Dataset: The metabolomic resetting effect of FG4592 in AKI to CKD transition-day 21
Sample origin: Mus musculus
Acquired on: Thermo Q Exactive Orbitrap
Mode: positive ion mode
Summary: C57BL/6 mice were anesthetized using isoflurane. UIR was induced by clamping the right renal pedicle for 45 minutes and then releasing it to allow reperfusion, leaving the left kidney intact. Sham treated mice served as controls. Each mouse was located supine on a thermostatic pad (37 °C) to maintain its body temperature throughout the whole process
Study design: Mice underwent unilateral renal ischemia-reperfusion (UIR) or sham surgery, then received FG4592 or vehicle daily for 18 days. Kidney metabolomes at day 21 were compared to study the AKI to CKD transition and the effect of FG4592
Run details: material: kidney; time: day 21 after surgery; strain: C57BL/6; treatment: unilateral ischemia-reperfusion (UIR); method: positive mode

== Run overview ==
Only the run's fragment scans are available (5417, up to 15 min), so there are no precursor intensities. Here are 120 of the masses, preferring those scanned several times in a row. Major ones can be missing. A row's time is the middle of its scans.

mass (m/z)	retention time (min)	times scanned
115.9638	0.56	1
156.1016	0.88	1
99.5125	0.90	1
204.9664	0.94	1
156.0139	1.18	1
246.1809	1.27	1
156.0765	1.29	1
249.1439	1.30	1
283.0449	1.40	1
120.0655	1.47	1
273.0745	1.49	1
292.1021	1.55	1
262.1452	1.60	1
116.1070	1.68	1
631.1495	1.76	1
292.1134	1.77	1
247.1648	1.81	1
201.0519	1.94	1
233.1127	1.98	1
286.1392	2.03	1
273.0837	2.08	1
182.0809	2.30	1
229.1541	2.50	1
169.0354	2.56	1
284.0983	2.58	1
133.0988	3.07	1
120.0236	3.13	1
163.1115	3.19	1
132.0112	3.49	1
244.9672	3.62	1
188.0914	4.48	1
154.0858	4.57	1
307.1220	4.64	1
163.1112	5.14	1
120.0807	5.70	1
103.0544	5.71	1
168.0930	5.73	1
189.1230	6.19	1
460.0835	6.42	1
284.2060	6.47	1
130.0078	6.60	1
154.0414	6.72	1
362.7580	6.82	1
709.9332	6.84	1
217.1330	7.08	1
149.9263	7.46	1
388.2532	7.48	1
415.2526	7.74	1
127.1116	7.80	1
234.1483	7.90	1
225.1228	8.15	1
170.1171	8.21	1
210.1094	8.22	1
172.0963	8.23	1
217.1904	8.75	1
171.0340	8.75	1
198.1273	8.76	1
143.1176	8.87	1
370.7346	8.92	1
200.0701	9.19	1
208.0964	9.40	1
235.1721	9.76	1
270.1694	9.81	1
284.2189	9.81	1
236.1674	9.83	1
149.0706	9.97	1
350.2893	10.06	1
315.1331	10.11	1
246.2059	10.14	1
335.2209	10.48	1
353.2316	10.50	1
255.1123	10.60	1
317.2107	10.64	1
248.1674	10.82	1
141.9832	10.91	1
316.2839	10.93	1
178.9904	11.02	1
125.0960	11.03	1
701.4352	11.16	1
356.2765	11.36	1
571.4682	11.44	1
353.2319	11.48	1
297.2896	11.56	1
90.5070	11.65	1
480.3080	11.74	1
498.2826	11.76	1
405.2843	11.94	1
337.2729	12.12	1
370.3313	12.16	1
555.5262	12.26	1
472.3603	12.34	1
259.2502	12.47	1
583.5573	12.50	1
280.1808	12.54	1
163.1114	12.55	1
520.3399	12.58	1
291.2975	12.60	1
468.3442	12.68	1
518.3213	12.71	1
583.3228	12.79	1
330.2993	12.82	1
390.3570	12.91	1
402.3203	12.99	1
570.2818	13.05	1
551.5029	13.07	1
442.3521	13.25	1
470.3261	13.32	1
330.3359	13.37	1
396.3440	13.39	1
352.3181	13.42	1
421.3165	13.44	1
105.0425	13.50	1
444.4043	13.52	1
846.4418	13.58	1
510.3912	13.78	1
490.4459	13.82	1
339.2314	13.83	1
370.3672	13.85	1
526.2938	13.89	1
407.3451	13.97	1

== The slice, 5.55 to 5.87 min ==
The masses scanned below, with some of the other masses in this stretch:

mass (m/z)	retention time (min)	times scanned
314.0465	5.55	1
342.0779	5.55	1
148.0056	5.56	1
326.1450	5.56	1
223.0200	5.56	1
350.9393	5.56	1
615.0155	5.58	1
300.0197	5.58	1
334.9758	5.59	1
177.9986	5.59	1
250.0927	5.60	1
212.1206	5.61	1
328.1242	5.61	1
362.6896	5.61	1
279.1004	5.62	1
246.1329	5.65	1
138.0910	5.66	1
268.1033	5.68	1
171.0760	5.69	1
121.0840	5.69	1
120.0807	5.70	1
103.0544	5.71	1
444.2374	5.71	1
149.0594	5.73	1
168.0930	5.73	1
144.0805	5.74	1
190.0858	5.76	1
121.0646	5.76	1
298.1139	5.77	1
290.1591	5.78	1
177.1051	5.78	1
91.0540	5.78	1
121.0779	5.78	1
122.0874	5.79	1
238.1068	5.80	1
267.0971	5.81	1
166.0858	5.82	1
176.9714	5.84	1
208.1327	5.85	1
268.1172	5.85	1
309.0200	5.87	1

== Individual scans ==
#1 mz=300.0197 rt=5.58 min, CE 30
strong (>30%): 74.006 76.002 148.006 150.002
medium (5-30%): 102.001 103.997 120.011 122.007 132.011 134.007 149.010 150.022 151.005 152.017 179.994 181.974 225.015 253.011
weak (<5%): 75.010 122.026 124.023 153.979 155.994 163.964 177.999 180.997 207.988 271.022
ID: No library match. Tentative formulas, best first: C11H11ClN3O3S+, score 0.17; C8H14NO7S2+, score 0.13.

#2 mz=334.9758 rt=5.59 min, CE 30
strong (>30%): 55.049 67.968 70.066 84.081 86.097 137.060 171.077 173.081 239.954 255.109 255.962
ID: Ion formula probably C8H12KN2O6S2+. This ion alone may not settle the call.
Fragment ions: 70.066 C4H8N+; 84.081 C5H10N+; 86.097 C5H12N+; 137.060 C8H9O2+; 171.077 C7H11N2O3+

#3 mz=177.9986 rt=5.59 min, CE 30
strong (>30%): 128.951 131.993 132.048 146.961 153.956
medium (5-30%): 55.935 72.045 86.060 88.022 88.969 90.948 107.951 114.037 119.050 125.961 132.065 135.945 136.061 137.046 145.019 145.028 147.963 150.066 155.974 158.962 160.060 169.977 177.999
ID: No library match. No confident formula. Losses from the precursor: CH2O2 to 131.993. The spectrum may be mixed.

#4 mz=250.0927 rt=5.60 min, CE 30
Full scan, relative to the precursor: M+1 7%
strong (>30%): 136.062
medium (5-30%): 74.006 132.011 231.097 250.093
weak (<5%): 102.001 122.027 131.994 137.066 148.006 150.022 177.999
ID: Ion formula C10H12N5O3+; adduct and structure open. This ion alone may not settle the call.
Fragment ions: 136.062 C5H6N5+; 250.093 C10H12N5O3+ (precursor)

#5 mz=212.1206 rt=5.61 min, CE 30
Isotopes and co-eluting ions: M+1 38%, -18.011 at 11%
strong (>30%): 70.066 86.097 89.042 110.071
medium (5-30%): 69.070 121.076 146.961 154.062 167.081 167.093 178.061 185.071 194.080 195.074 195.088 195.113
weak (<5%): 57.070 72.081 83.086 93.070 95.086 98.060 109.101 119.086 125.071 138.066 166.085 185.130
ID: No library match. No confident formula. Low-mass fragments fit 121.076 C7H9N2+, 110.071 C5H8N3+, 86.097 C5H12N+, 70.066 C4H8N+, 69.070 C5H9+.

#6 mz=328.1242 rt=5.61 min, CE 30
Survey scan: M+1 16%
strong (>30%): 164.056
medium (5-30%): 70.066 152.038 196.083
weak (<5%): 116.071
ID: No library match. No confident formula. Losses from the precursor: C5H8O4 to 196.083.

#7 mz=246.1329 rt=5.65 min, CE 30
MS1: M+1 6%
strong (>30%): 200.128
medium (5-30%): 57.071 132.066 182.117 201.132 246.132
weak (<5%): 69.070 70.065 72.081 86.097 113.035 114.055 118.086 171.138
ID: C11H20NO5+; most likely C11H19NO5 as [M+H]+. No structure assigned. Likely class: Carboxylic acids and derivatives.
Candidates for C11H19NO5 [M+H]+, with the chance of each: CC(C)CC(C(=O)O)N1CC(O)CC1C(=O)O, p=24%; CCC(C)C(C(=O)O)N1CC(O)CC1C(=O)O (in silico), p=5%; none of these, p=71%
Fragment ions: 57.071 C4H9+; 132.066 C5H10NO3+; 182.117 C10H16NO2+; 200.128 C10H18NO3+; 246.132 C11H20NO5+ (precursor)

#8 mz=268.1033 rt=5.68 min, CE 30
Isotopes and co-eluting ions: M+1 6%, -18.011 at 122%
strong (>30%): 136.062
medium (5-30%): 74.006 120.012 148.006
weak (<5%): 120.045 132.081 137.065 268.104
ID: C10H14N5O4+; most likely C10H13N5O4 as [M+H]+. No structure assigned.
Fragment ions: 136.062 C5H6N5+; 268.104 C10H14N5O4+ (precursor)

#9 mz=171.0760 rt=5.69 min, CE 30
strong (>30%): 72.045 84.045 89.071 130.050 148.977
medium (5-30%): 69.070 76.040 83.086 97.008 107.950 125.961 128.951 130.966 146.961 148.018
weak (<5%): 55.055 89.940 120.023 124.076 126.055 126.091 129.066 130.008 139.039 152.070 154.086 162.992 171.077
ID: [M+H-H2O]+ of C7H12N2O4; best candidate, uncertain: Aceglutamide, CC(=O)NC(CCC(N)=O)C(=O)O. The spectrum may be mixed.
Candidates for C7H12N2O4 [M+H-H2O]+, with the chance of each: Aceglutamide, CC(=O)NC(CCC(N)=O)C(=O)O, p=54%; none of these, p=46%
Fragment ions: 69.070 C5H9+; 72.045 C3H6NO+; 76.040 C2H6NO2+; 83.086 C6H11+; 84.045 C4H6NO+; 89.071 C3H9N2O+; 130.050 C5H8NO3+; 171.077 C7H11N2O3+ (precursor)

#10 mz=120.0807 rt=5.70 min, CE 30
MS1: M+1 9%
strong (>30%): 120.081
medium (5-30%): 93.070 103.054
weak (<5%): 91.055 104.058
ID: Ion formula C8H10N+; adduct and structure open.
Fragment ions: 91.055 C7H7+; 93.070 C7H9+; 103.054 C8H7+; 120.081 C8H10N+ (precursor)

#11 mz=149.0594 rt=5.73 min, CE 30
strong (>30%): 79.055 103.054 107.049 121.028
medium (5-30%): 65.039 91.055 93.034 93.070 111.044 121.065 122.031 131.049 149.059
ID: Ion formula C9H9O2+; adduct and structure open.
Fragment ions: 65.039 C5H5+; 79.055 C6H7+; 91.055 C7H7+; 93.034 C6H5O+; 93.070 C7H9+; 103.054 C8H7+; 107.049 C7H7O+; 111.044 C6H7O2+; 121.028 C7H5O2+; 121.065 C8H9O+; 131.049 C9H7O+; 149.059 C9H9O2+ (precursor)

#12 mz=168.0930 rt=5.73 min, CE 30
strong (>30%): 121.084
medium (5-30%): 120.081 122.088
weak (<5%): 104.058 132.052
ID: Ion formula probably C9H12NO2+. What was isolated is the M+2 isotope of that ion. The spectrum may be mixed.

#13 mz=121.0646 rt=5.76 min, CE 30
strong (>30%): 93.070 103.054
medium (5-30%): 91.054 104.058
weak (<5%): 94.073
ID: Ion formula C8H9O+; adduct and structure open.
Fragment ions: 91.054 C7H7+; 93.070 C7H9+; 103.054 C8H7+

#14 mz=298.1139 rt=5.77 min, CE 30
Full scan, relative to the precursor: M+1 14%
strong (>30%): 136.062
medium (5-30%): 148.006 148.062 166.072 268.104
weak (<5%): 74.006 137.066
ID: Ion formula C11H16N5O5+; adduct and structure open.
Fragment ions: 136.062 C5H6N5+; 166.072 C6H8N5O+; 268.104 C10H14N5O4+

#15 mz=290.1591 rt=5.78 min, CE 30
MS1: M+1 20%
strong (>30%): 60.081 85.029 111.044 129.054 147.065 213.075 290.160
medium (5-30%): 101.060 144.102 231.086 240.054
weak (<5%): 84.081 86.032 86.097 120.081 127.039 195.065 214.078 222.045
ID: CAR 6:1;O2, C13H23NO6, [M+H]+ (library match).
Fragment ions: 60.081 C3H10N+; 85.029 C4H5O2+; 111.044 C6H7O2+; 129.054 C6H9O3+; 144.102 C7H14NO2+; 213.075 C10H13O5+; 290.160 C13H24NO6+ (precursor)

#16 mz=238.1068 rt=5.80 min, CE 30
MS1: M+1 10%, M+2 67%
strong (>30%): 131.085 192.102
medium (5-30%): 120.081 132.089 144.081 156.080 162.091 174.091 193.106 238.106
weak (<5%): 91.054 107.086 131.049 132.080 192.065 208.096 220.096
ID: C12H16NO4+; most likely C12H15NO4 as [M+H]+. No structure assigned.
Candidates for C12H15NO4 [M+H]+, with the chance of each: O=CC(CO)NC(Cc1ccccc1)C(=O)O (in silico), p=12%; none of these, p=88%
Fragment ions: 91.054 C7H7+; 120.081 C8H10N+; 131.049 C9H7O+; 131.085 C10H11+; 144.081 C10H10N+; 156.080 C11H10N+; 162.091 C10H12NO+; 174.091 C11H12NO+; 192.102 C11H14NO2+; 238.106 C12H16NO4+ (precursor)

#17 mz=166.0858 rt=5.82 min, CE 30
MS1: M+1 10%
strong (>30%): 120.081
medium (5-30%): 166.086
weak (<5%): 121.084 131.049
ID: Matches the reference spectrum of Phenylalanine. Formula C9H11NO2, ion [M+H]+, structure NC(Cc1ccccc1)C(=O)O. Stereochemistry is not determined.
Fragment ions: 120.081 C8H10N+; 131.049 C9H7O+; 166.086 C9H12NO2+ (precursor)

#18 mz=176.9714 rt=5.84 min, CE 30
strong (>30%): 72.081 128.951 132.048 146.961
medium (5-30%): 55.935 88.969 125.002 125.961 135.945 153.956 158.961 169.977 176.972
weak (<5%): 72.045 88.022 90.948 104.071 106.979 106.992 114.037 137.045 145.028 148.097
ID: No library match. No confident formula. Losses from the precursor: CH2O to 146.961. The spectrum may be mixed.

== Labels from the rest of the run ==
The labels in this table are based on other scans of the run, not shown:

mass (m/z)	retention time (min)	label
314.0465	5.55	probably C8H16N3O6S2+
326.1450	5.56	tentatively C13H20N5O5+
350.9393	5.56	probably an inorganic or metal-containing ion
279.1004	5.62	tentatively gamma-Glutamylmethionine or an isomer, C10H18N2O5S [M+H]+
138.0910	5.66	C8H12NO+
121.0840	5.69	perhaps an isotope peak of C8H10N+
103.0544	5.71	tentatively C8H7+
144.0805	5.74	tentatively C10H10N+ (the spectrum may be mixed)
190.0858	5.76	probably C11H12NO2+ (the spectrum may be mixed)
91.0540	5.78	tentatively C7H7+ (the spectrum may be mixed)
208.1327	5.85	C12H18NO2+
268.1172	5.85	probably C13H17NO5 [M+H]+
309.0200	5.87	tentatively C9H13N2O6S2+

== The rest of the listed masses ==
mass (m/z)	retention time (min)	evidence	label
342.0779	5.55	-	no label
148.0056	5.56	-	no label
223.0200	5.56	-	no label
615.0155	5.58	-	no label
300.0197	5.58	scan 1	no label
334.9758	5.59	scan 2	tentatively C8H12KN2O6S2+
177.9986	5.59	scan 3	no label
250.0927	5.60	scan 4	probably C10H12N5O3+
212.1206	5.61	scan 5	no label
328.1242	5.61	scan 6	no label
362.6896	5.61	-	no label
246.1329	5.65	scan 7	probably C11H19NO5 [M+H]+
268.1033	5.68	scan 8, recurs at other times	probably C10H13N5O4 [M+H]+ (perhaps background, or a peak's tail)
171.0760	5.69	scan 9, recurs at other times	tentatively Aceglutamide, C7H12N2O4 [M+H-H2O]+ (the spectrum may be mixed) (perhaps background, or a peak's tail)
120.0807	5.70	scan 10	C8H10N+
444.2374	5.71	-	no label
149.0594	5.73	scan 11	C9H9O2+
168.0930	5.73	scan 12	perhaps an isotope peak of C9H12NO2+
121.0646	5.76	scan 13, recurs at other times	C8H9O+ (perhaps background, or a peak's tail)
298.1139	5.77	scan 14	C11H16N5O5+
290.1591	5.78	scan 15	putatively CAR 6:1;O2, C13H23NO6 [M+H]+
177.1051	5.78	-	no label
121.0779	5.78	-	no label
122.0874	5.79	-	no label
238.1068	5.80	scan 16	probably C12H15NO4 [M+H]+
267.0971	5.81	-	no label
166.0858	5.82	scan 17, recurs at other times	putatively Phenylalanine, C9H11NO2 [M+H]+ (perhaps background, or a peak's tail)
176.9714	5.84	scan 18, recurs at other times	no label (perhaps background, or a peak's tail)